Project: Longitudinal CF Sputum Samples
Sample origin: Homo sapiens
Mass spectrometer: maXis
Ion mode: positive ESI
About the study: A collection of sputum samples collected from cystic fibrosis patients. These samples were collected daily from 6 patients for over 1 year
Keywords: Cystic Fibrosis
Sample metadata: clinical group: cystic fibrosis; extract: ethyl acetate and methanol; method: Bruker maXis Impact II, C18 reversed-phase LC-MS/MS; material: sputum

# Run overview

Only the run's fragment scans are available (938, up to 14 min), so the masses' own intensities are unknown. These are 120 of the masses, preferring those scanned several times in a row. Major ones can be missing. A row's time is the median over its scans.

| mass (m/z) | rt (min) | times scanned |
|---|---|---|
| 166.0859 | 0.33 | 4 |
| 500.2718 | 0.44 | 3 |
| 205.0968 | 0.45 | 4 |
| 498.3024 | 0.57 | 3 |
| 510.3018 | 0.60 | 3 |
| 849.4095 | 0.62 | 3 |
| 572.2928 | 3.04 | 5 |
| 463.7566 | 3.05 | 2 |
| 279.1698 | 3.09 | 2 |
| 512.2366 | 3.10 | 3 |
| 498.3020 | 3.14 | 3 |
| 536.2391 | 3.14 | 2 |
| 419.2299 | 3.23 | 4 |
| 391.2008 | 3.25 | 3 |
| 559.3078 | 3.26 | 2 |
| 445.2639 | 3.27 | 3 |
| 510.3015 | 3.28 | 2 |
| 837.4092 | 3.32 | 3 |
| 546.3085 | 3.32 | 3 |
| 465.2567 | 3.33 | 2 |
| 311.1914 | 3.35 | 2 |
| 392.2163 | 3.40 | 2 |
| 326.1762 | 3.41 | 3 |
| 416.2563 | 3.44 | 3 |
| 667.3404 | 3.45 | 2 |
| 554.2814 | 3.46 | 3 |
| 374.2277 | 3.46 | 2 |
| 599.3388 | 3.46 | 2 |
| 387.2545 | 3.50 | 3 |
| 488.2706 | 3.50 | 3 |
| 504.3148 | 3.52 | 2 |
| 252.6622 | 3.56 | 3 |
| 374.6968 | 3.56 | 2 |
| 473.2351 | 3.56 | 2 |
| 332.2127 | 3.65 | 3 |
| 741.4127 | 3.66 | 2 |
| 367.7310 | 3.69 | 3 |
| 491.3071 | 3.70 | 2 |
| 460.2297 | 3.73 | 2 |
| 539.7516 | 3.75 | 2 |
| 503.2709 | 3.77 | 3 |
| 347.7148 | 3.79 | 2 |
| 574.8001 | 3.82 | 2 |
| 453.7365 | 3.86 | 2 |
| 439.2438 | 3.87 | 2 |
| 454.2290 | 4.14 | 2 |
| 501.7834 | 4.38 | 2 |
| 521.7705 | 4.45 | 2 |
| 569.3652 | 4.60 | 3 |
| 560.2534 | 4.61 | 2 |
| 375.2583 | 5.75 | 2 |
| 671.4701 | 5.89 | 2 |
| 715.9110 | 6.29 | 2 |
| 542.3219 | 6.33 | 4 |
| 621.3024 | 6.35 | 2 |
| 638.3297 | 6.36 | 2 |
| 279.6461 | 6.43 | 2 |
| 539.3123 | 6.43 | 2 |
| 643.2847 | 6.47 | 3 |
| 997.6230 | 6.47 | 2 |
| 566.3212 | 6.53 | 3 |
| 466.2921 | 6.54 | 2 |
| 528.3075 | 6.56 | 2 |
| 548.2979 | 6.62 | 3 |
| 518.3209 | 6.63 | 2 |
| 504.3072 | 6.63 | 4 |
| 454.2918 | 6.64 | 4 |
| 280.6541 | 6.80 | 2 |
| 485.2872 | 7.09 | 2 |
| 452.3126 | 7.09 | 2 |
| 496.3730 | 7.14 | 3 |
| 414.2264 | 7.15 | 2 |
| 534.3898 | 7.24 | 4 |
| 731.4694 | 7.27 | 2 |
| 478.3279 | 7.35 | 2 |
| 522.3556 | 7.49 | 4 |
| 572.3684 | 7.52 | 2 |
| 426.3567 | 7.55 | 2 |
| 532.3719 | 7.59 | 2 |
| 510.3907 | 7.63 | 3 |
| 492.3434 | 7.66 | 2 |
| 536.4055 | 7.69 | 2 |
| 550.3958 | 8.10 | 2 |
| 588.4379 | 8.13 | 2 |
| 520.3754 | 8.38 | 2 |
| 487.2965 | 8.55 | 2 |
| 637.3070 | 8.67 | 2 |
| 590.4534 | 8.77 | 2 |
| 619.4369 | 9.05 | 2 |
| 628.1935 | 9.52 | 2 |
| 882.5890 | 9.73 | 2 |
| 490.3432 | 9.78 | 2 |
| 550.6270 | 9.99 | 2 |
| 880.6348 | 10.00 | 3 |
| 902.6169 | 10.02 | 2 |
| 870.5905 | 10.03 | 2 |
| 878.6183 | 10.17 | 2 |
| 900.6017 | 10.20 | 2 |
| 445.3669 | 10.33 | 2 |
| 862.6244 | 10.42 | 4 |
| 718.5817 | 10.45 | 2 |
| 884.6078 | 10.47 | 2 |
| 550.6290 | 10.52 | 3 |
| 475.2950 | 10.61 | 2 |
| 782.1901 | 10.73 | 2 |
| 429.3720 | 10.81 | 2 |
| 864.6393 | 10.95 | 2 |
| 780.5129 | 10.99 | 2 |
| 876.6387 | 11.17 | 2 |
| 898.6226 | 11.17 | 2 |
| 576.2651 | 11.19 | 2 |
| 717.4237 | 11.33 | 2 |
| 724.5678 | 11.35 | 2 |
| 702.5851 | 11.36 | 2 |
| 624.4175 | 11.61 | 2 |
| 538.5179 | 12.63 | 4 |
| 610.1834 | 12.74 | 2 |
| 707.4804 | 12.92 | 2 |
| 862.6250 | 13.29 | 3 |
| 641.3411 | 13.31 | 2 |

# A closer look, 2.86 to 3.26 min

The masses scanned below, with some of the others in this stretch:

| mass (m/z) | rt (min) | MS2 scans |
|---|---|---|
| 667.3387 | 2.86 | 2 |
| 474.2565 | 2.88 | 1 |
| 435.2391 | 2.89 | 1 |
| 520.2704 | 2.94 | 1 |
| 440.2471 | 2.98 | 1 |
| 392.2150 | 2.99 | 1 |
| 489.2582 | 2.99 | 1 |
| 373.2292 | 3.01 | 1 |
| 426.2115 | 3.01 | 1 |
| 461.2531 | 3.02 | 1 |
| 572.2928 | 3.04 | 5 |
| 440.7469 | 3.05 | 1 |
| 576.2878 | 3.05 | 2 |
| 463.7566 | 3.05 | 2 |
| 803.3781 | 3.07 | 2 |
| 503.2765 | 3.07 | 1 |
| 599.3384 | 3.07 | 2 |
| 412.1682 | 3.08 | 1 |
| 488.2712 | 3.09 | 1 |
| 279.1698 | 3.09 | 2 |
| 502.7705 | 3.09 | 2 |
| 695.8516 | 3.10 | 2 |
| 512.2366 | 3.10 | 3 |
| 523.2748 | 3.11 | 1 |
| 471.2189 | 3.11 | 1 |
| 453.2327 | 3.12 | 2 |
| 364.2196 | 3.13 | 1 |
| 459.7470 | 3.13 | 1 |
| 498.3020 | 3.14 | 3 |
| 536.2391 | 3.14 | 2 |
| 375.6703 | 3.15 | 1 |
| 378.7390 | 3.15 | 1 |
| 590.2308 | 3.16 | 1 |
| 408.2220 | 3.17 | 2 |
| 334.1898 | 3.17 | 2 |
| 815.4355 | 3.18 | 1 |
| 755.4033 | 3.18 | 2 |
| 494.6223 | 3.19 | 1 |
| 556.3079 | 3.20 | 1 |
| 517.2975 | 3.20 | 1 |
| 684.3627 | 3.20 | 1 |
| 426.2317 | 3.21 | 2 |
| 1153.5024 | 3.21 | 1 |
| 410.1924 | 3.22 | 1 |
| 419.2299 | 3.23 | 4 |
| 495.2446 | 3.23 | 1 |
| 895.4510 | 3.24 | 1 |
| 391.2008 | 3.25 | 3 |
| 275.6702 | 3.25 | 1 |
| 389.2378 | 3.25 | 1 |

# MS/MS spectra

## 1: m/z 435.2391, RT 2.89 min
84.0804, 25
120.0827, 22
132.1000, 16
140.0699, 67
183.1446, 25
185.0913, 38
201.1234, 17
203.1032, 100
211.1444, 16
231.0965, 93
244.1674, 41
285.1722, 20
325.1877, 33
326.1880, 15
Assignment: By mass alone: 84.0804 C5H10N+. Possible markers: 84.0804 (lysine or pipecolate immonium).

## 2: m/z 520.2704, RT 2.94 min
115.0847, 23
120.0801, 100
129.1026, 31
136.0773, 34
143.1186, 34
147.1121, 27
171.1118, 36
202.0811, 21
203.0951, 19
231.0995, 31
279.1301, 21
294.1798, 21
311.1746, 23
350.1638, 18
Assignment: By mass alone: 147.1121 C6H15N2O2+, 120.0801 C8H10N+. Possible markers: 120.0801 (phenylalanine immonium).

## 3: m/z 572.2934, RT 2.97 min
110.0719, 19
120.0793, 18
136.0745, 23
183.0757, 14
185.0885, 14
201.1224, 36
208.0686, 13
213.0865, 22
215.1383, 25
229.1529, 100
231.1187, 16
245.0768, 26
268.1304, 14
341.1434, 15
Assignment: Ion formula probably C25H42N5O10+. This scan alone may not settle the call.
Peak assignments: 110.0719: C5H8N3+ | 136.0745: C8H10NO+ | 183.0757: C8H11N2O3+ | 201.1224: C9H17N2O3+ | 213.0865: C9H13N2O4+ | 215.1383: C10H19N2O3+ | 245.0768: C9H13N2O6+

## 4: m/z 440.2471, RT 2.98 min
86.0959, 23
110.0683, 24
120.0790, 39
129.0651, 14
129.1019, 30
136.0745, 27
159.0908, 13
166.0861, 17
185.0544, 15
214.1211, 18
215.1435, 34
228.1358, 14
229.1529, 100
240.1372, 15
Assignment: By mass alone: 166.0861 C9H12NO2+, 159.0908 C10H11N2+, 129.1019 C6H13N2O+, 129.0651 C5H9N2O2+, 86.0959 C5H12N+. Possible markers: 86.0959 (leucine or isoleucine immonium).

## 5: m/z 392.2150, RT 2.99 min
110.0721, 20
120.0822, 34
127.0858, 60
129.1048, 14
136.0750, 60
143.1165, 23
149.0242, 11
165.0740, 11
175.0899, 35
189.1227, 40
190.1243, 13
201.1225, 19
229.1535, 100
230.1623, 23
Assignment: Neutral losses: C6H10O5 to 230.1623.

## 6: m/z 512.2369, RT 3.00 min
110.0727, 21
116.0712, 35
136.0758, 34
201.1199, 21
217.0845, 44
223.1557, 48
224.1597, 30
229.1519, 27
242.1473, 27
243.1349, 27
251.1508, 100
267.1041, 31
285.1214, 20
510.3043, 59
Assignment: By mass alone: 136.0758 C8H10NO+. Possible markers: 136.0758 (tyrosine immonium).

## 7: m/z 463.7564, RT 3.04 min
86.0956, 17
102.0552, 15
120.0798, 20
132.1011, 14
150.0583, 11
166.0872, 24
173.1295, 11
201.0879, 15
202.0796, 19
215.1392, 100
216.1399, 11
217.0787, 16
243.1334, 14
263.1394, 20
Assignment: By mass alone: 102.0552 C4H8NO2+, 86.0956 C5H12N+. Possible markers: 86.0956 (leucine or isoleucine immonium).

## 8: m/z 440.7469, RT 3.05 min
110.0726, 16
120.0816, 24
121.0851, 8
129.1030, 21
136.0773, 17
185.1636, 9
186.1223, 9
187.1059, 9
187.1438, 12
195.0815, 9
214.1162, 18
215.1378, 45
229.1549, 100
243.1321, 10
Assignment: Not annotated.

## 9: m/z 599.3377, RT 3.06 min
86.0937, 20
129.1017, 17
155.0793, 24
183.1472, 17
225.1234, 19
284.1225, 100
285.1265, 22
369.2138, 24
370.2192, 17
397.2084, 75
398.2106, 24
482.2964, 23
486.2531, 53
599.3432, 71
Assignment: By mass alone: 129.1017 C6H13N2O+.

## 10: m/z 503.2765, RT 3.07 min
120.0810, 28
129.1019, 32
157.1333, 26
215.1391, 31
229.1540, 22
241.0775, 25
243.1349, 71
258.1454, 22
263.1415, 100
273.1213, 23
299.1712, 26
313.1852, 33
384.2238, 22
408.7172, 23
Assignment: By mass alone: 157.1333 C8H17N2O+, 129.1019 C6H13N2O+, 120.0810 C8H10N+. Possible markers: 120.0810 (phenylalanine immonium).

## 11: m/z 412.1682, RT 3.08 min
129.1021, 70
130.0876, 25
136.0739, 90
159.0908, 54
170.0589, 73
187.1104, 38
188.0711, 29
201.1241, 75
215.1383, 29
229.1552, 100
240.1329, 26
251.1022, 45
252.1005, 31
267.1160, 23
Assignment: By mass alone: 159.0908 C10H11N2+, 129.1021 C6H13N2O+. Possible markers: 159.0908 (tryptophan immonium).

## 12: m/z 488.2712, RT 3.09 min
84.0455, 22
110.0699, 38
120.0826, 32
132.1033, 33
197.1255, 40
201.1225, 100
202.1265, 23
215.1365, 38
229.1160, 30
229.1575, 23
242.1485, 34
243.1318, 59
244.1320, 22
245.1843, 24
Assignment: Ion formula probably C21H38N5O8+. This scan alone may not settle the call.
Peak assignments: 201.1225: C9H17N2O3+ | 229.1160: C8H15N5O3+• | 229.1575: C16H21O+ | 242.1485: C11H20N3O3+ | 243.1318: C9H17N5O3+• | 244.1320: C15H18NO2+

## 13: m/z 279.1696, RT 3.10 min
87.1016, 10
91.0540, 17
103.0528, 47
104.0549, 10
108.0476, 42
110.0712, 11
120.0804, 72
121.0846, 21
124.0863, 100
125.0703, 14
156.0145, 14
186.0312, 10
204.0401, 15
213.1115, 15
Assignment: Likely formula C15H22N2O3 ([M+H]+, ion C15H23N2O3+). Much of the strong signal is not assigned to this ion.

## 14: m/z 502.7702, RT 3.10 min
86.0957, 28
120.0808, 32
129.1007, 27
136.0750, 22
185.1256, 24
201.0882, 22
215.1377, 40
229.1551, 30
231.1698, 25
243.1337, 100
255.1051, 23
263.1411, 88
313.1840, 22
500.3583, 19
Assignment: By mass alone: 120.0808 C8H10N+, 86.0957 C5H12N+. Possible markers: 120.0808 (phenylalanine immonium), 86.0957 (leucine or isoleucine immonium).

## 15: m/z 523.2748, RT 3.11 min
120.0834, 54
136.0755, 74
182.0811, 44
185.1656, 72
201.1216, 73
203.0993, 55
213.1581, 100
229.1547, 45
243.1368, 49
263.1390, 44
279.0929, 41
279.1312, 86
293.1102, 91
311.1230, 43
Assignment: Likely formula C25H38N4O8 ([M+H]+, ion C25H39N4O8+). Class: Polypeptides.
Peak assignments: 136.0755: C8H10NO+ | 182.0811: C9H12NO3+ | 229.1547: C11H21N2O3+ | 243.1368: C16H19O2+ | 263.1390: C14H19N2O3+ | 279.0929: C8H15N4O7+ | 311.1230: C14H19N2O6+

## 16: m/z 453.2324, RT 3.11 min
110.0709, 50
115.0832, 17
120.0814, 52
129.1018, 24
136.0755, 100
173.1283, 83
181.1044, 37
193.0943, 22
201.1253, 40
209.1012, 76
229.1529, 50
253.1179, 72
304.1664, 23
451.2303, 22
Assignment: Ion formula probably C21H33N4O7+. This scan alone may not settle the call.
Peak assignments: 110.0709: C5H8N3+ | 120.0814: C8H10N+ | 129.1018: C6H13N2O+ | 136.0755: C8H10NO+ | 173.1283: C8H17N2O2+ | 201.1253: C12H15N3+• | 209.1012: C8H17O6+ | 253.1179: C12H17N2O4+
Ranked candidates for C21H32N4O7 [M+H]+: CC(C)CC(NC(=O)C(N)CO)C(=O)NC(Cc1ccc(O)cc1)C(=O)NC(C)C(=O)O 0.11 | something else 0.89

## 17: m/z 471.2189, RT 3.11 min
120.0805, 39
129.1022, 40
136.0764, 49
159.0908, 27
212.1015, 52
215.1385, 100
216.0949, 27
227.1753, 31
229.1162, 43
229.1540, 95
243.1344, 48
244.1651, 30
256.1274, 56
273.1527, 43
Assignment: By mass alone: 159.0908 C10H11N2+, 129.1022 C6H13N2O+, 120.0805 C8H10N+. Possible markers: 159.0908 (tryptophan immonium), 120.0805 (phenylalanine immonium).

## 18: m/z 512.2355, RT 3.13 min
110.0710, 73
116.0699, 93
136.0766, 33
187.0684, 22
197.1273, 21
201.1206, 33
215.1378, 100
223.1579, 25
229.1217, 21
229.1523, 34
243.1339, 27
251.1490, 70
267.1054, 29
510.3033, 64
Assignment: By mass alone: 116.0699 C5H10NO2+, 110.0710 C5H8N3+. Possible markers: 110.0710 (histidine immonium).

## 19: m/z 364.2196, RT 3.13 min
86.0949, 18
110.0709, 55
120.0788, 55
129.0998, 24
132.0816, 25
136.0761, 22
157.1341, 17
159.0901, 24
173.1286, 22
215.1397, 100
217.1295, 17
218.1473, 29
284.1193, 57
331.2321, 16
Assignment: By mass alone: 173.1286 C8H17N2O2+, 110.0709 C5H8N3+. Possible markers: 110.0709 (histidine immonium).

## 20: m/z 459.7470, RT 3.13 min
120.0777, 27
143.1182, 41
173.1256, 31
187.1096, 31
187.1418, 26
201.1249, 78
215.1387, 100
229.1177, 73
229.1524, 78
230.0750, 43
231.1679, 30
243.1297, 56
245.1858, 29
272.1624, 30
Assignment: By mass alone: 143.1182 C7H15N2O+.

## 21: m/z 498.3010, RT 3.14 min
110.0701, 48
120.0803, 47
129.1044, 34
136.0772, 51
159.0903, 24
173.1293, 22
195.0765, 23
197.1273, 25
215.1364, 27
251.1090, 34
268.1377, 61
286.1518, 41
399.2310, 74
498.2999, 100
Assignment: Likely formula C22H39N7O6 ([M+H]+, ion C22H40N7O6+). This scan alone may not settle the call.
Peak assignments: 110.0701: C5H8N3+ | 120.0803: C8H10N+ | 195.0765: C9H11N2O3+ | 197.1273: C10H17N2O2+ | 251.1090: C6H15N6O5+ | 286.1518: C13H22N2O5+• | 498.2999: C22H40N7O6+ (precursor)
Ranked candidates for C22H39N7O6 [M+H]+: CC(C)CC(NC(=O)C(CCCNC(=N)N)NC(=O)C1CCC(=O)N1)C(=O)NC(C(=O)O)C(C)C (in silico) 0.10 | CCC(C)C(NC(=O)C(CCCNC(=N)N)NC(=O)C1CCC(=O)N1)C(=O)NC(C(=O)O)C(C)C (in silico) 0.04 | something else 0.86

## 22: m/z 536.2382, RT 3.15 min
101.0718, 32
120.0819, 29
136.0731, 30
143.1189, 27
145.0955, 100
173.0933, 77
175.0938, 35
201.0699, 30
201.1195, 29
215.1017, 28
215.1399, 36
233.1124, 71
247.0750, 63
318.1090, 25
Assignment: Not annotated.

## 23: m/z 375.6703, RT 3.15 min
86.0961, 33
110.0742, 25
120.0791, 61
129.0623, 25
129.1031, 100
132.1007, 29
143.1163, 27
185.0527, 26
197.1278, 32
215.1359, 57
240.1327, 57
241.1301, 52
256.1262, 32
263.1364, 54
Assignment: By mass alone: 86.0961 C5H12N+. Possible markers: 86.0961 (leucine or isoleucine immonium).

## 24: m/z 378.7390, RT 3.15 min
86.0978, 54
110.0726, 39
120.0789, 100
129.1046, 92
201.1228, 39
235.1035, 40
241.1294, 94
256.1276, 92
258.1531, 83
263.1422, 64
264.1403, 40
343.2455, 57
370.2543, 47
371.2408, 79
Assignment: No confident match or formula.

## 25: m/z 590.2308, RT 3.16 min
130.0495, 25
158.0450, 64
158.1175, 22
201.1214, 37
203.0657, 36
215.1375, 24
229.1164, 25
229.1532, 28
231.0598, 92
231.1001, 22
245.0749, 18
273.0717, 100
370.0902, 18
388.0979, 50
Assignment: By mass alone: 158.1175 C8H16NO2+, 130.0495 C5H8NO3+.

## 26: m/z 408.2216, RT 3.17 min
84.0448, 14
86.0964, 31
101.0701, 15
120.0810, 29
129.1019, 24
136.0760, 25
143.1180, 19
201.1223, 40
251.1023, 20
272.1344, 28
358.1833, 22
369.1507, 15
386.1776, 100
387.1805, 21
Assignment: By mass alone: 143.1180 C7H15N2O+, 136.0760 C8H10NO+, 129.1019 C6H13N2O+, 120.0810 C8H10N+, 101.0701 C4H9N2O+, 86.0964 C5H12N+, 84.0448 C4H6NO+. Possible markers: 136.0760 (tyrosine immonium), 120.0810 (phenylalanine immonium), 86.0964 (leucine or isoleucine immonium).

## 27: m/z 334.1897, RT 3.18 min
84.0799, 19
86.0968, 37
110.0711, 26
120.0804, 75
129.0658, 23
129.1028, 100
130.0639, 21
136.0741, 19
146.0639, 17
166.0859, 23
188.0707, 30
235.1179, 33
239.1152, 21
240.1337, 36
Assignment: By mass alone: 129.0658 C5H9N2O2+, 120.0804 C8H10N+, 110.0711 C5H8N3+, 86.0968 C5H12N+. Possible markers: 120.0804 (phenylalanine immonium), 110.0711 (histidine immonium), 86.0968 (leucine or isoleucine immonium).

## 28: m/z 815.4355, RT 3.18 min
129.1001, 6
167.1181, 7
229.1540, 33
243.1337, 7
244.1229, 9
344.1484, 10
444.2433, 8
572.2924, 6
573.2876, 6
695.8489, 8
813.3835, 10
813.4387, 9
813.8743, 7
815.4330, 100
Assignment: By mass alone: 167.1181 C9H15N2O+.

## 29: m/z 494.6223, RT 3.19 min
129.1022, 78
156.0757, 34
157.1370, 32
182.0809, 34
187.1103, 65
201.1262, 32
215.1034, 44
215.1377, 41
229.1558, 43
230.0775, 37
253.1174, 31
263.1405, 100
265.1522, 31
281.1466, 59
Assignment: By mass alone: 129.1022 C6H13N2O+.

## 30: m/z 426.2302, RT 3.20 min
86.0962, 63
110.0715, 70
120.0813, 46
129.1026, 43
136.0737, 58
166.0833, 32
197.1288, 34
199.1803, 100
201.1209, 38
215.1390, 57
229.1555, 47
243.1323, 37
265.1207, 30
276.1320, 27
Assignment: By mass alone: 86.0962 C5H12N+. Possible markers: 86.0962 (leucine or isoleucine immonium).

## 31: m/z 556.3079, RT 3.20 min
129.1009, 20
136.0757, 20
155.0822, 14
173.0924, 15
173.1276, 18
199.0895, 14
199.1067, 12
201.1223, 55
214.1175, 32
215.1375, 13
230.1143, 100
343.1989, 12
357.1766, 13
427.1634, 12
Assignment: By mass alone: 136.0757 C8H10NO+. Possible markers: 136.0757 (tyrosine immonium).

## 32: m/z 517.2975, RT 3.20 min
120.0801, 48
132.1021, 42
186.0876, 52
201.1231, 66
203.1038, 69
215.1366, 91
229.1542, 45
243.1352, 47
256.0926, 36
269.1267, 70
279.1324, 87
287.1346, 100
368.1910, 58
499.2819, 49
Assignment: Likely formula C22H40N6O8 ([M+H]+, ion C22H41N6O8+). This scan alone may not settle the call.
Peak assignments: 120.0801: C8H10N+ | 132.1021: C6H14NO2+ | 186.0876: C7H12N3O3+ | 201.1231: C9H17N2O3+ | 203.1038: C9H11N6+ | 229.1542: C11H21N2O3+ | 243.1352: C12H15N6+ | 256.0926: C10H14N3O5+ | 279.1324: C14H19N2O4+ | 287.1346: C11H19N4O5+ | 368.1910: C16H26N5O5+

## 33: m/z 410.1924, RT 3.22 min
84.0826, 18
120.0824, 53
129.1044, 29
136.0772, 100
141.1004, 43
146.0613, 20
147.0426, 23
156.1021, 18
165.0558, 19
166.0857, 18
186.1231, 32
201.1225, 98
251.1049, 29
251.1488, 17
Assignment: The ion is C19H28N3O7+. This scan alone may not settle the call.

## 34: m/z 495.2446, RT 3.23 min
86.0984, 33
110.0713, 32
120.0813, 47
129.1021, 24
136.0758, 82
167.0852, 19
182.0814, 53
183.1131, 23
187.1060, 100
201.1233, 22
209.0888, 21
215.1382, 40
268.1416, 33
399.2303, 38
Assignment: Ion formula probably C23H35N4O8+. This spectrum alone may not be enough to confirm it.
Peak assignments: 110.0713: C5H8N3+ | 120.0813: C8H10N+ | 129.1021: C6H13N2O+ | 136.0758: C8H10NO+ | 167.0852: C13H11+ | 182.0814: C9H12NO3+ | 183.1131: C9H15N2O2+ | 201.1233: C9H17N2O3+ | 215.1382: C10H19N2O3+ | 268.1416: C13H20N2O4+•

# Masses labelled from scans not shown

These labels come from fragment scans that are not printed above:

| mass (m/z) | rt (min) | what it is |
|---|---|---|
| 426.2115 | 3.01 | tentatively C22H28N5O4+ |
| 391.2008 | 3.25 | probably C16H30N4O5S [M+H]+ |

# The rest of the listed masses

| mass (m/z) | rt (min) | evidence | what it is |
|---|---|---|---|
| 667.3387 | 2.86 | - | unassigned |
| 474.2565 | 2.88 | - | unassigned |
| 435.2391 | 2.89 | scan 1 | unassigned |
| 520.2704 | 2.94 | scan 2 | unassigned |
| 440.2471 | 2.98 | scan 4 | unassigned |
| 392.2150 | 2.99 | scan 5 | unassigned |
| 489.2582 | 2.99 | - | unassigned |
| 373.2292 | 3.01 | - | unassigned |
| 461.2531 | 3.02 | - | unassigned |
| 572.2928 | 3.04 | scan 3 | tentatively C25H42N5O10+ |
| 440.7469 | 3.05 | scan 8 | unassigned |
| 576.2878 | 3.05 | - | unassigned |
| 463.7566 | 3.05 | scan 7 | unassigned |
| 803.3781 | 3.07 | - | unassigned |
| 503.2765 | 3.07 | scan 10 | unassigned |
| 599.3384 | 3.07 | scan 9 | unassigned |
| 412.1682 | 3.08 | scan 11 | unassigned |
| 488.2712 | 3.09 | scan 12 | tentatively C21H38N5O8+ |
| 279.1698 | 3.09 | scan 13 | probably C15H22N2O3 [M+H]+ (the spectrum may be mixed) |
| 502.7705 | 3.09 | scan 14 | unassigned |
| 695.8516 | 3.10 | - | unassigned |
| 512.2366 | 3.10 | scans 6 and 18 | unassigned |
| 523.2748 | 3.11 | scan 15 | probably C25H38N4O8 [M+H]+ |
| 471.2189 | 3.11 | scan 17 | unassigned |
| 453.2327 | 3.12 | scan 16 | tentatively C21H33N4O7+ |
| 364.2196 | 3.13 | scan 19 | unassigned |
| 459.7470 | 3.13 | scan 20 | unassigned |
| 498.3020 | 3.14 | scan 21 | probably C22H39N7O6 [M+H]+ |
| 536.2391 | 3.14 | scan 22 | unassigned |
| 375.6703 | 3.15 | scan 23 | unassigned |
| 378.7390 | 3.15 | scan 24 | unassigned |
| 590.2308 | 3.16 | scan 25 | unassigned |
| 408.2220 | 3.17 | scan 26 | unassigned |
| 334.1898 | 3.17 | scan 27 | unassigned |
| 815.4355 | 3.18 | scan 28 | unassigned |
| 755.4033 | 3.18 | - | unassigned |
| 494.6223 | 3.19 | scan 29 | unassigned |
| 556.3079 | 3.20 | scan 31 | unassigned |
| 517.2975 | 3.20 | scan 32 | probably C22H40N6O8 [M+H]+ |
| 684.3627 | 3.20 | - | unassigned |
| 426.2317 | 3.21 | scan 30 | unassigned |
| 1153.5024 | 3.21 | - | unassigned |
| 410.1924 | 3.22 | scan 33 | probably C19H28N3O7+ |
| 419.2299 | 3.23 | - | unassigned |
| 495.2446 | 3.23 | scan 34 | tentatively C23H35N4O8+ |
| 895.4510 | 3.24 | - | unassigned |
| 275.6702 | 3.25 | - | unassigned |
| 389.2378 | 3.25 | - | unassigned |